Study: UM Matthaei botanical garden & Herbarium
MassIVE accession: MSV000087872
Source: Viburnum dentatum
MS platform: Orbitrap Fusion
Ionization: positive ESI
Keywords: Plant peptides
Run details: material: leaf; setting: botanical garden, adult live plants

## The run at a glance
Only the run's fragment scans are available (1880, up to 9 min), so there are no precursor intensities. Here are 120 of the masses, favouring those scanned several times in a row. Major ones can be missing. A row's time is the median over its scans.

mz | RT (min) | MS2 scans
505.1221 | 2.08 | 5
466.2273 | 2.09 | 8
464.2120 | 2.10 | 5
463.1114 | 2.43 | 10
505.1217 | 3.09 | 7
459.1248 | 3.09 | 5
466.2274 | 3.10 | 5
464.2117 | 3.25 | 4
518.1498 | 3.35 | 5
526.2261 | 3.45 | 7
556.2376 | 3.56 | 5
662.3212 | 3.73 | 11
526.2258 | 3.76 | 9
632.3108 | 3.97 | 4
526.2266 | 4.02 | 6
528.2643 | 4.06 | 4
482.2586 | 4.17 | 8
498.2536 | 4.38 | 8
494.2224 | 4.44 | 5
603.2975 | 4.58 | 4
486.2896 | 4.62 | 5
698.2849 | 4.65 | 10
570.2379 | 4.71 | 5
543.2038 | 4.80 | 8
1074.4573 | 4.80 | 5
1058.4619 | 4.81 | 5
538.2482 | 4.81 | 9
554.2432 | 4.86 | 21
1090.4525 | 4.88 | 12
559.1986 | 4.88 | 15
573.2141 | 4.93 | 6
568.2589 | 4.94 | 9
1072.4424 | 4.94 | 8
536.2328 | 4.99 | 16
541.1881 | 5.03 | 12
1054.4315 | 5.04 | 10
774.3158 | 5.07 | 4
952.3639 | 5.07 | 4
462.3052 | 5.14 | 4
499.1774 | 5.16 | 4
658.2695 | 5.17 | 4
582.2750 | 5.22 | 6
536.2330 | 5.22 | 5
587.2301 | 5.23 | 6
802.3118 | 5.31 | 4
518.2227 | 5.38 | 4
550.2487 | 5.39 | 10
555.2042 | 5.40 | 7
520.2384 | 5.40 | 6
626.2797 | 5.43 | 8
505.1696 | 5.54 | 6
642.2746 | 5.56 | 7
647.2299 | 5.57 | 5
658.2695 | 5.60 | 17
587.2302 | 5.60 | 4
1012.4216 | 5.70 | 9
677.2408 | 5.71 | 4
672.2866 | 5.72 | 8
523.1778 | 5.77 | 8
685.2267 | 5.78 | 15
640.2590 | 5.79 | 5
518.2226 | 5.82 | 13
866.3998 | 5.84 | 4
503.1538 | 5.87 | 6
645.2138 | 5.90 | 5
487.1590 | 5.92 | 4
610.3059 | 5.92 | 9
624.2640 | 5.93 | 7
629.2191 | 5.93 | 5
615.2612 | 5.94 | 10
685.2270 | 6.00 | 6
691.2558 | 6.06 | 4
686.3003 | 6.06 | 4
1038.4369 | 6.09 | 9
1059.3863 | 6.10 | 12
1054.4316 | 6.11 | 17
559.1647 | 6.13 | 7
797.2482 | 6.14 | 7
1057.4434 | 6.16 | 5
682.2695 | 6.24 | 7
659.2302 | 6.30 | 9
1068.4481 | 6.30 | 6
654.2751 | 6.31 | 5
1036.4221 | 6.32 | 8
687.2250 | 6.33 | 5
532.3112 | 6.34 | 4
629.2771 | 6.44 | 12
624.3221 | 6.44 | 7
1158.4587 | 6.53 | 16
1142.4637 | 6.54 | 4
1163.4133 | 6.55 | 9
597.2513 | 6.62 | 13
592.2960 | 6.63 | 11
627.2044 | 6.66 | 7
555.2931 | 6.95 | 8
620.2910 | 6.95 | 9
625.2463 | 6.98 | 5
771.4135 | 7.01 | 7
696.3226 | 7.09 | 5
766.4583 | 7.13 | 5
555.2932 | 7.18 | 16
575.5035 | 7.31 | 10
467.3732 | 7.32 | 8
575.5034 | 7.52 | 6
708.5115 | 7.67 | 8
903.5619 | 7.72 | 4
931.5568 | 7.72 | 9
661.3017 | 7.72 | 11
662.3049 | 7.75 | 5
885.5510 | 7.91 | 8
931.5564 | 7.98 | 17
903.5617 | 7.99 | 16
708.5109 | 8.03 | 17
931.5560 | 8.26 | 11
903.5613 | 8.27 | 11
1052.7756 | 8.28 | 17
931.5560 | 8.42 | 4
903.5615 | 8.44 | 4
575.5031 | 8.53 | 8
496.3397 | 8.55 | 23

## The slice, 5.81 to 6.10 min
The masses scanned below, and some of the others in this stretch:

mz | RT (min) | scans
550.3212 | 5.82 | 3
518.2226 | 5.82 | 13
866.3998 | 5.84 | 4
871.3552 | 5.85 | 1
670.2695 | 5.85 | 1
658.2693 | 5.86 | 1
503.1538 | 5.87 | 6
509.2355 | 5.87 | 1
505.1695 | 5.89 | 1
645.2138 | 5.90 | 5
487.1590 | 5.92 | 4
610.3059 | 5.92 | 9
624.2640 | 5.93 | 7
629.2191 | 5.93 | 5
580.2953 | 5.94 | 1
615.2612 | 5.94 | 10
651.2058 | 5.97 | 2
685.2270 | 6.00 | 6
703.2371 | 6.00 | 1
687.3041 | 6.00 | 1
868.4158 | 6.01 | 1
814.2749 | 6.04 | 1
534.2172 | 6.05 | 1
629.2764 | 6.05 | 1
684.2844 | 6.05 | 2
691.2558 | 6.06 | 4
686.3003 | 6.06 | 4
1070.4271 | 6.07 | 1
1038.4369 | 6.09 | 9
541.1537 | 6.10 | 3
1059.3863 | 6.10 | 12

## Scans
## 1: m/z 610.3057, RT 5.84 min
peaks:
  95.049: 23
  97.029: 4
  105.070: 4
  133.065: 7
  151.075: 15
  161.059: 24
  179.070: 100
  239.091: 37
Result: C27H48NO14+; most likely C27H44O14 as [M+NH4]+. No structure assigned.
Annotated peaks:
- 95.049 C6H7O+
- 97.029 C5H5O2+
- 133.065 C9H9O+
- 151.075 C9H11O2+
- 239.091 C12H15O5+

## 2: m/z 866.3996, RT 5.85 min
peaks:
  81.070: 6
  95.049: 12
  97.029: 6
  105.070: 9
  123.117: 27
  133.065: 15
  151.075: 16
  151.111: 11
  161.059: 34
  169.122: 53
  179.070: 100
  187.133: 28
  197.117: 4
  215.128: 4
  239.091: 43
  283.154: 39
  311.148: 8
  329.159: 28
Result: Low-mass fragments fit 169.122 C10H17O2+, 151.111 C10H15O+, 123.117 C9H15+, 105.070 C8H9+, 97.029 C5H5O2+, 95.049 C6H7O+, 81.070 C6H9+.

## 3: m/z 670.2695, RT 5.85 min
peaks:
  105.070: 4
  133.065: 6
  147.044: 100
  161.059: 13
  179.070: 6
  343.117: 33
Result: C31H44NO15+; most likely C31H40O15 as [M+NH4]+. No structure assigned.
Annotated peaks:
- 133.065 C9H9O+
- 147.044 C9H7O2+
- 343.117 C19H19O6+

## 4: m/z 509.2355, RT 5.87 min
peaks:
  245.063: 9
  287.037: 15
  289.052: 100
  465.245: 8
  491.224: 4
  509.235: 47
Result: C24H38NaO10+; most likely C24H38O10 as [M+Na]+. No structure assigned.
Annotated peaks:
- 245.063 C8H14NaO7+
- 287.037 C9H12NaO9+
- 289.052 C9H14NaO9+
- 465.245 C23H38NaO8+ (CO2 lost)
- 491.224 C24H36NaO9+ (H2O lost)
- 509.235 C24H38NaO10+ (precursor)

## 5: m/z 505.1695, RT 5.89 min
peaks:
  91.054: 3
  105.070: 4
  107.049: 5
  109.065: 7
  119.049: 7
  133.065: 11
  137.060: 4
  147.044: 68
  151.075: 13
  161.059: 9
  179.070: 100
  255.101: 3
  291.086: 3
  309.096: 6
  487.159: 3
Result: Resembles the [M+H-H2O]+ spectrum of a known compound (C=C1C(O)CC2C(C(=O)O)=COC(OC3OC(COC(=O)C=Cc4ccc(O)cc4)C(O)C(O)C3O)C12, m/z 503.1548); the precursor differs by +H2. That gives C25H29O11+. Treat the relationship as a lead only.
Annotated peaks:
- 91.054 C7H7+
- 105.070 C8H9+
- 107.049 C7H7O+
- 109.065 C7H9O+
- 119.049 C8H7O+
- 133.065 C9H9O+
- 147.044 C9H7O2+
- 151.075 C9H11O2+
- 255.101 C16H15O3+
- 291.086 C15H15O6+
- 309.096 C15H17O7+ (C10H12O4 lost)
- 487.159 C25H27O10+ (H2O lost)

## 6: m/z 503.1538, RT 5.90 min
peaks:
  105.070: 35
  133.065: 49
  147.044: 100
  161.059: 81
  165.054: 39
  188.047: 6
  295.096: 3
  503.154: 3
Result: Composition C25H27O11+; not identified further.
Annotated peaks:
- 105.070 C8H9+
- 133.065 C9H9O+
- 147.044 C9H7O2+
- 165.054 C9H9O3+
- 503.154 C25H27O11+ (precursor)

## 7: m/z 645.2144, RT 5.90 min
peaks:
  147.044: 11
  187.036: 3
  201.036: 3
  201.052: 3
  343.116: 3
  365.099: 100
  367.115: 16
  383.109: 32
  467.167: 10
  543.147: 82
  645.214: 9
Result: C30H38NaO14+; most likely C30H38O14 as [M+Na]+. No structure assigned. Class: Prenol lipids.
Annotated peaks:
- 147.044 C9H7O2+
- 365.099 C19H18NaO6+
- 367.115 C19H20NaO6+
- 383.109 C19H20NaO7+
- 467.167 C24H28NaO8+ (C6H10O6 lost)
- 543.147 C25H28NaO12+ (C5H10O2 lost)
- 645.214 C30H38NaO14+ (precursor)

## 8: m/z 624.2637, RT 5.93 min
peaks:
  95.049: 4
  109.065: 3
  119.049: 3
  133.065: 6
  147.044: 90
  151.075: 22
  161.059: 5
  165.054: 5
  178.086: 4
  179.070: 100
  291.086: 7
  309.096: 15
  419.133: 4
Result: C30H42NO13+; most likely C30H38O13 as [M+NH4]+. No structure assigned. Class: Prenol lipids.
Annotated peaks:
- 95.049 C6H7O+
- 133.065 C9H9O+
- 147.044 C9H7O2+
- 151.075 C9H11O2+
- 165.054 C9H9O3+
- 178.086 C10H12NO2+
- 291.086 C15H15O6+
- 309.096 C15H17O7+

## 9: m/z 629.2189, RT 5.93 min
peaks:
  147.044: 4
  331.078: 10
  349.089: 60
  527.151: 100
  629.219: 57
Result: Comes out with scan 8, and together they fit one molecule, C30H38O13, as [M+NH4]+ there and [M+Na]+ here. That would make the ion C30H38NaO13+.
Structure candidates for C30H38O13 [M+Na]+, most likely first:
- 0.10 CC(C)CC(=O)OC1OC=C(COC2OC(CO)C(O)C(O)C2OC(=O)C=Cc2ccc(O)cc2)C2C=CC(O)(CO)C12 (in silico)
- 0.90 none of these
Annotated peaks:
- 331.078 C15H16NaO7+
- 349.089 C15H18NaO8+
- 527.151 C25H28NaO11+ (C5H10O2 lost)
- 629.219 C30H38NaO13+ (precursor)

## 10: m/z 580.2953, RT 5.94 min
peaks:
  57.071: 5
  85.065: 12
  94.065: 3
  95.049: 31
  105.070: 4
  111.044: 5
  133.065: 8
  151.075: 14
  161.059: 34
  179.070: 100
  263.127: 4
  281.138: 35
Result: C26H46NO13+; most likely C26H42O13 as [M+NH4]+. No structure assigned. Class: Prenol lipids.
Structure candidates for C26H42O13 [M+NH4]+, most likely first:
- 0.20 CC(C)CC(=O)OCC1(O)C(O)CC2C(COC3OC(CO)C(O)C(O)C3O)=COC(OC(=O)CC(C)C)C21 (in silico)
- 0.03 CC(C)CC(=O)OCC1=COC(OC(=O)CC(C)C)C2C1CC(O)C2(O)COC1OC(CO)C(O)C(O)C1O (in silico)
- 0.77 none of these
Annotated peaks:
- 57.071 C4H9+
- 85.065 C5H9O+
- 95.049 C6H7O+
- 111.044 C6H7O2+
- 133.065 C9H9O+
- 151.075 C9H11O2+
- 281.138 C15H21O5+

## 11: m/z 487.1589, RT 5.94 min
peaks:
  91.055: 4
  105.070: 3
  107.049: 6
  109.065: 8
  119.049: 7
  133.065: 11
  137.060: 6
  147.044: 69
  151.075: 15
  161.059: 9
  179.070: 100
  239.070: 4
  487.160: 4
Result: Best ion formula, uncertain: C25H27O10+.
Annotated peaks:
- 107.049 C7H7O+
- 109.065 C7H9O+
- 119.049 C8H7O+
- 133.065 C9H9O+
- 137.060 C8H9O2+
- 147.044 C9H7O2+
- 151.075 C9H11O2+
- 239.070 C15H11O3+
- 487.160 C25H27O10+ (precursor)

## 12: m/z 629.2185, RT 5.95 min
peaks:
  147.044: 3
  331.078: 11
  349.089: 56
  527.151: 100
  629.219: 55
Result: Appears at about the same time as scan 8, and the two masses fit one molecule, C30H38O13, as [M+NH4]+ there and [M+Na]+ here. The ion is then C30H38NaO13+.
Structure candidates for C30H38O13 [M+Na]+, most likely first:
- 0.10 CC(C)CC(=O)OC1OC=C(COC2OC(CO)C(O)C(O)C2OC(=O)C=Cc2ccc(O)cc2)C2C=CC(O)(CO)C12 (in silico)
- 0.90 none of these
Annotated peaks:
- 331.078 C15H16NaO7+
- 349.089 C15H18NaO8+
- 527.151 C25H28NaO11+ (C5H10O2 lost)
- 629.219 C30H38NaO13+ (precursor)

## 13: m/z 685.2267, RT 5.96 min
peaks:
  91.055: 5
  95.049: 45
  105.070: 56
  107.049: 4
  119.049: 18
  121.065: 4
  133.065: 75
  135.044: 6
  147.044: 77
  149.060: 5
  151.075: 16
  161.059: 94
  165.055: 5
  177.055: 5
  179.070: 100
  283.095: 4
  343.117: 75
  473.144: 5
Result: Best ion formula, uncertain: C38H37O12+.
Annotated peaks:
- 91.055 C7H7+
- 95.049 C6H7O+
- 105.070 C8H9+
- 119.049 C8H7O+
- 133.065 C9H9O+
- 135.044 C8H7O2+
- 147.044 C9H7O2+
- 149.060 C9H9O2+
- 151.075 C9H11O2+
- 165.055 C9H9O3+
- 177.055 C10H9O3+
- 343.117 C19H19O6+
- 473.144 C24H25O10+

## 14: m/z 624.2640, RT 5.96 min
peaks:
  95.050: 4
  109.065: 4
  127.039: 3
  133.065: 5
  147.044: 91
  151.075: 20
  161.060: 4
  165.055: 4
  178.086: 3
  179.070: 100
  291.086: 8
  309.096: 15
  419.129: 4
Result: C30H42NO13+; most likely C30H38O13 as [M+NH4]+. No structure assigned. Class: Prenol lipids.
Annotated peaks:
- 109.065 C7H9O+
- 133.065 C9H9O+
- 147.044 C9H7O2+
- 151.075 C9H11O2+
- 291.086 C15H15O6+
- 309.096 C15H17O7+

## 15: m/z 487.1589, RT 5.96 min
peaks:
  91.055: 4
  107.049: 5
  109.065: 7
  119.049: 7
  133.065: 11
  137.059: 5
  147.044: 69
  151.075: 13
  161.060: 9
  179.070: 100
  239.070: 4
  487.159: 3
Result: Best ion formula, uncertain: C25H27O10+.
Annotated peaks:
- 107.049 C7H7O+
- 109.065 C7H9O+
- 119.049 C8H7O+
- 133.065 C9H9O+
- 137.059 C8H9O2+
- 147.044 C9H7O2+
- 151.075 C9H11O2+
- 239.070 C15H11O3+
- 487.159 C25H27O10+ (precursor)

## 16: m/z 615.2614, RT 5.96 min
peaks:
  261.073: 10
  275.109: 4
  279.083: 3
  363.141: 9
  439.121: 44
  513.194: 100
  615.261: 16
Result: Comes out with scan 1, and together they fit one molecule, C27H44O14, as [M+NH4]+ there and [M+Na]+ here. So this ion is probably C27H44NaO14+.
Annotated peaks:
- 261.073 C12H14NaO5+
- 363.141 C17H24NaO7+
- 439.121 C18H24NaO11+ (C9H20O3 lost)
- 513.194 C22H34NaO12+ (C5H10O2 lost)
- 615.261 C27H44NaO14+ (precursor)

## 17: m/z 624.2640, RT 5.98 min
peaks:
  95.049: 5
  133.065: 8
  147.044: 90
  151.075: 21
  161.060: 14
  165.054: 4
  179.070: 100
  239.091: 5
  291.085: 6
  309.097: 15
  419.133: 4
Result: C30H42NO13+; most likely C30H38O13 as [M+NH4]+. No structure assigned. Class: Prenol lipids.
Annotated peaks:
- 95.049 C6H7O+
- 133.065 C9H9O+
- 147.044 C9H7O2+
- 151.075 C9H11O2+
- 239.091 C12H15O5+
- 309.097 C15H17O7+

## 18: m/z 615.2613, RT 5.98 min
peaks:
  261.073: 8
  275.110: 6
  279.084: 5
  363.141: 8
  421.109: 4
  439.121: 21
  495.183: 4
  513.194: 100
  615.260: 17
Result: Comes out with scan 1, and the two masses fit one molecule, C27H44O14, as [M+NH4]+ there and [M+Na]+ here. So this ion is probably C27H44NaO14+.
Annotated peaks:
- 261.073 C12H14NaO5+
- 275.110 C10H20NaO7+
- 279.084 C12H16NaO6+
- 363.141 C17H24NaO7+
- 439.121 C18H24NaO11+ (C9H20O3 lost)
- 513.194 C22H34NaO12+ (C5H10O2 lost)
- 615.260 C27H44NaO14+ (precursor)

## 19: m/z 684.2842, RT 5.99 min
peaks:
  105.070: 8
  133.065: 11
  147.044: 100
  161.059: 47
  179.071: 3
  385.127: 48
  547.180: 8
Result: C32H46NO15+; most likely C32H42O15 as [M+NH4]+. No structure assigned. Class: Prenol lipids.
Annotated peaks:
- 105.070 C8H9+
- 133.065 C9H9O+
- 147.044 C9H7O2+
- 385.127 C21H21O7+

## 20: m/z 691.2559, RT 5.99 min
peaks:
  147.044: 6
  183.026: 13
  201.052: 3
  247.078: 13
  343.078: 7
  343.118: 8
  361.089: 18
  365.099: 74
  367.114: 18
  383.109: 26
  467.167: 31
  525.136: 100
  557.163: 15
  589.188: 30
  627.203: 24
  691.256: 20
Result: C32H44NaO15+; most likely C32H44O15 as [M+Na]+. No structure assigned. Class: Prenol lipids.
Annotated peaks:
- 147.044 C9H7O2+
- 183.026 C6H8NaO5+
- 247.078 C8H16NaO7+
- 343.118 C19H19O6+
- 361.089 C16H18NaO8+
- 365.099 C19H18NaO6+
- 367.114 C19H20NaO6+
- 383.109 C19H20NaO7+
- 467.167 C24H28NaO8+
- 557.163 C26H30NaO12+ (C6H14O3 lost)
- 589.188 C27H34NaO13+ (C5H10O2 lost)
- 691.256 C32H44NaO15+ (precursor)

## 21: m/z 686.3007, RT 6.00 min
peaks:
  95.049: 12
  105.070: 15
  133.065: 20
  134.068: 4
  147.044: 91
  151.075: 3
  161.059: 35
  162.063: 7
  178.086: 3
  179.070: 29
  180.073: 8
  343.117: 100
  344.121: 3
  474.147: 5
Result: Elutes with scan 20, and the two masses fit one molecule, C32H44O15, as [M+Na]+ there and [M+NH4]+ here. So this ion is probably C32H48NO15+.
Annotated peaks:
- 95.049 C6H7O+
- 105.070 C8H9+
- 133.065 C9H9O+
- 147.044 C9H7O2+
- 343.117 C19H19O6+
- 474.147 C16H28NO15+

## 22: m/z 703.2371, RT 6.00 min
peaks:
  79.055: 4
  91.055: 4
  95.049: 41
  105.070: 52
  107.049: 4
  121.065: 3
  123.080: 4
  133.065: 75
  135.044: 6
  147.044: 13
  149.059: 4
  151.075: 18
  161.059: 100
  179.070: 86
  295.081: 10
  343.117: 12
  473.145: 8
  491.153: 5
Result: Ranked ion formulas (unconfirmed): C38H39O13+, score 0.78. If right, neutral C38H38O13, [M+H]+. Assuming C38H39O13+: assigned product ions: 473.145 C24H25O10+, 343.117 C19H19O6+, 295.081 C14H15O7+, 151.075 C9H11O2+, 149.059 C9H9O2+, 147.044 C9H7O2+, 135.044 C8H7O2+, 133.065 C9H9O+, 123.080 C8H11O+, 107.049 C7H7O+, 105.070 C8H9+, 95.049 C6H7O+.

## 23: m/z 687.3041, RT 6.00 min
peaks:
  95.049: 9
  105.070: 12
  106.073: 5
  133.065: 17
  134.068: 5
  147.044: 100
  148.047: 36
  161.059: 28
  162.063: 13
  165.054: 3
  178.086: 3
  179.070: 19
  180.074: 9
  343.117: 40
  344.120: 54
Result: Low-mass fragments fit 105.070 C8H9+, 95.049 C6H7O+.

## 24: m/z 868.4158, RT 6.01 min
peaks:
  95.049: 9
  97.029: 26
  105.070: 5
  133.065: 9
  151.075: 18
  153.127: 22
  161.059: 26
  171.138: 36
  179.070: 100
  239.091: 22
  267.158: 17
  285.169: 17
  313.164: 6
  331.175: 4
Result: C39H66NO20+; most likely C39H62O20 as [M+NH4]+. No structure assigned. This scan alone may not settle the call.
Annotated peaks:
- 95.049 C6H7O+
- 97.029 C5H5O2+
- 105.070 C8H9+
- 133.065 C9H9O+
- 151.075 C9H11O2+
- 153.127 C10H17O+
- 171.138 C10H19O2+
- 239.091 C12H15O5+
- 285.169 C15H25O5+
- 313.164 C16H25O6+
- 331.175 C16H27O7+

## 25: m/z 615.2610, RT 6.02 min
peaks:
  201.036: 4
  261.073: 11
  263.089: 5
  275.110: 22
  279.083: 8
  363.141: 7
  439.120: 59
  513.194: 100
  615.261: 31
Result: Appears at about the same time as scan 1, and the two masses fit one molecule, C27H44O14, as [M+NH4]+ there and [M+Na]+ here. The ion is then C27H44NaO14+.
Annotated peaks:
- 201.036 C6H10NaO6+
- 261.073 C12H14NaO5+
- 263.089 C12H16NaO5+
- 275.110 C10H20NaO7+
- 279.083 C12H16NaO6+
- 363.141 C17H24NaO7+
- 439.120 C18H24NaO11+ (C9H20O3 lost)
- 513.194 C22H34NaO12+ (C5H10O2 lost)
- 615.261 C27H44NaO14+ (precursor)

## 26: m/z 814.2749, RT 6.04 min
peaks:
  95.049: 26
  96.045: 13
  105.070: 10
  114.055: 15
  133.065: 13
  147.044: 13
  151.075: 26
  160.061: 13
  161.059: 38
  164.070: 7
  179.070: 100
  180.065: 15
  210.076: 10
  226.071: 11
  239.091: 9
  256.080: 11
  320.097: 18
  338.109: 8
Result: Best ion formula, uncertain: C36H48NO20+. Another ion of the same compound would help confirm this.
Annotated peaks:
- 95.049 C6H7O+
- 105.070 C8H9+
- 133.065 C9H9O+
- 147.044 C9H7O2+
- 151.075 C9H11O2+
- 160.061 C6H10NO4+
- 164.070 C9H10NO2+
- 210.076 C10H12NO4+
- 226.071 C10H12NO5+
- 239.091 C12H15O5+
- 338.109 C12H20NO10+

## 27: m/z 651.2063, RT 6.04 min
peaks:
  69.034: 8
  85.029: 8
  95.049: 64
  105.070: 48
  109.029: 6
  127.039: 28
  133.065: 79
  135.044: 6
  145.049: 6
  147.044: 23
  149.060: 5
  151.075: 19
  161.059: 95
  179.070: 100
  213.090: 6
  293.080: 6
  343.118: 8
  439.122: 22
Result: Best ion formula, uncertain: C34H35O13+.
Annotated peaks:
- 69.034 C4H5O+
- 85.029 C4H5O2+
- 95.049 C6H7O+
- 105.070 C8H9+
- 109.029 C6H5O2+
- 127.039 C6H7O3+
- 133.065 C9H9O+
- 135.044 C8H7O2+
- 145.049 C6H9O4+
- 147.044 C9H7O2+
- 149.060 C9H9O2+
- 151.075 C9H11O2+
- 213.090 C14H13O2+
- 293.080 C18H13O4+
- 343.118 C19H19O6+

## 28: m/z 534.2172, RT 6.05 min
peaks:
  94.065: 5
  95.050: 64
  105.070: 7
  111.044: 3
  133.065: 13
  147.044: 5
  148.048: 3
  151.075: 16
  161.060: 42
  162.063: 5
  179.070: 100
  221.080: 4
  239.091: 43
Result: C23H36NO13+; most likely C23H32O13 as [M+NH4]+. No structure assigned.
Annotated peaks:
- 95.050 C6H7O+
- 105.070 C8H9+
- 133.065 C9H9O+
- 147.044 C9H7O2+
- 151.075 C9H11O2+
- 221.080 C12H13O4+
- 239.091 C12H15O5+

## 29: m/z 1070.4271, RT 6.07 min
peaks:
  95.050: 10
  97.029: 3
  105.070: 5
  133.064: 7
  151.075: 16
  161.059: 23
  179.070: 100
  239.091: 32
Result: Low-mass fragments fit 105.070 C8H9+, 95.050 C6H7O+.

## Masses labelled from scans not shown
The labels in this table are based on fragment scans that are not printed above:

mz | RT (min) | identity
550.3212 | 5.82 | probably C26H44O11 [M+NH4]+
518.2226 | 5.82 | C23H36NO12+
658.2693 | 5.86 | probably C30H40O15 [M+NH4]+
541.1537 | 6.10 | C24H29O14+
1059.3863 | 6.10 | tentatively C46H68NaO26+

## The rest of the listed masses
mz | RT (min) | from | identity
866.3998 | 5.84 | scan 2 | unassigned
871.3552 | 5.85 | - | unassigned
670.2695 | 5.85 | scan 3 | probably C31H40O15 [M+NH4]+
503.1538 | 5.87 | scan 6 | C25H27O11+
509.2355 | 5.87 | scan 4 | probably C24H38O10 [M+Na]+
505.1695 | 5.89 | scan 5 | C25H29O11+
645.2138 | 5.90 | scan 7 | probably C30H38O14 [M+Na]+
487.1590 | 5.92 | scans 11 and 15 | tentatively C25H27O10+
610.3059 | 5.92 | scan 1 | probably C27H44O14 [M+NH4]+
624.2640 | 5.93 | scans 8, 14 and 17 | probably C30H38O13 [M+NH4]+
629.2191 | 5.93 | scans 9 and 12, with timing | probably [M+Na]+ of the molecule that gives 624.2640 (C30H38O13)
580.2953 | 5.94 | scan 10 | probably C26H42O13 [M+NH4]+
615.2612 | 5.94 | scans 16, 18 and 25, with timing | probably [M+Na]+ of the molecule that gives 610.3059 (C27H44O14)
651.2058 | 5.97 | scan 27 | tentatively C34H35O13+
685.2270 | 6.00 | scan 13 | tentatively C38H37O12+
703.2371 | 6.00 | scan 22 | unassigned
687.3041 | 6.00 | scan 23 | unassigned
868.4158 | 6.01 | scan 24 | probably C39H62O20 [M+NH4]+
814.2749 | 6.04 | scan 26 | tentatively C36H48NO20+
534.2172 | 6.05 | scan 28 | probably C23H32O13 [M+NH4]+
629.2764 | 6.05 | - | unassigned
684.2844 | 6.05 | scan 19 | probably C32H42O15 [M+NH4]+
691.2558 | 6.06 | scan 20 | probably C32H44O15 [M+Na]+
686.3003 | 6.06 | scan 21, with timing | probably [M+NH4]+ of the molecule that gives 691.2558 (C32H44O15)
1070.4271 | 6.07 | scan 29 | unassigned
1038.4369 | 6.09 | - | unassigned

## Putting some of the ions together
- At 5.92 min, 2 masses probably come from one molecule, C27H44O14: 610.3059 [M+NH4]+ and 615.2612 [M+Na]+.
- At 5.93 min, 2 masses probably come from one molecule, C30H38O13: 624.2640 [M+NH4]+ and 629.2191 [M+Na]+.
- At 6.06 min, 2 masses probably come from one molecule, C32H44O15: 691.2558 [M+Na]+ and 686.3003 [M+NH4]+.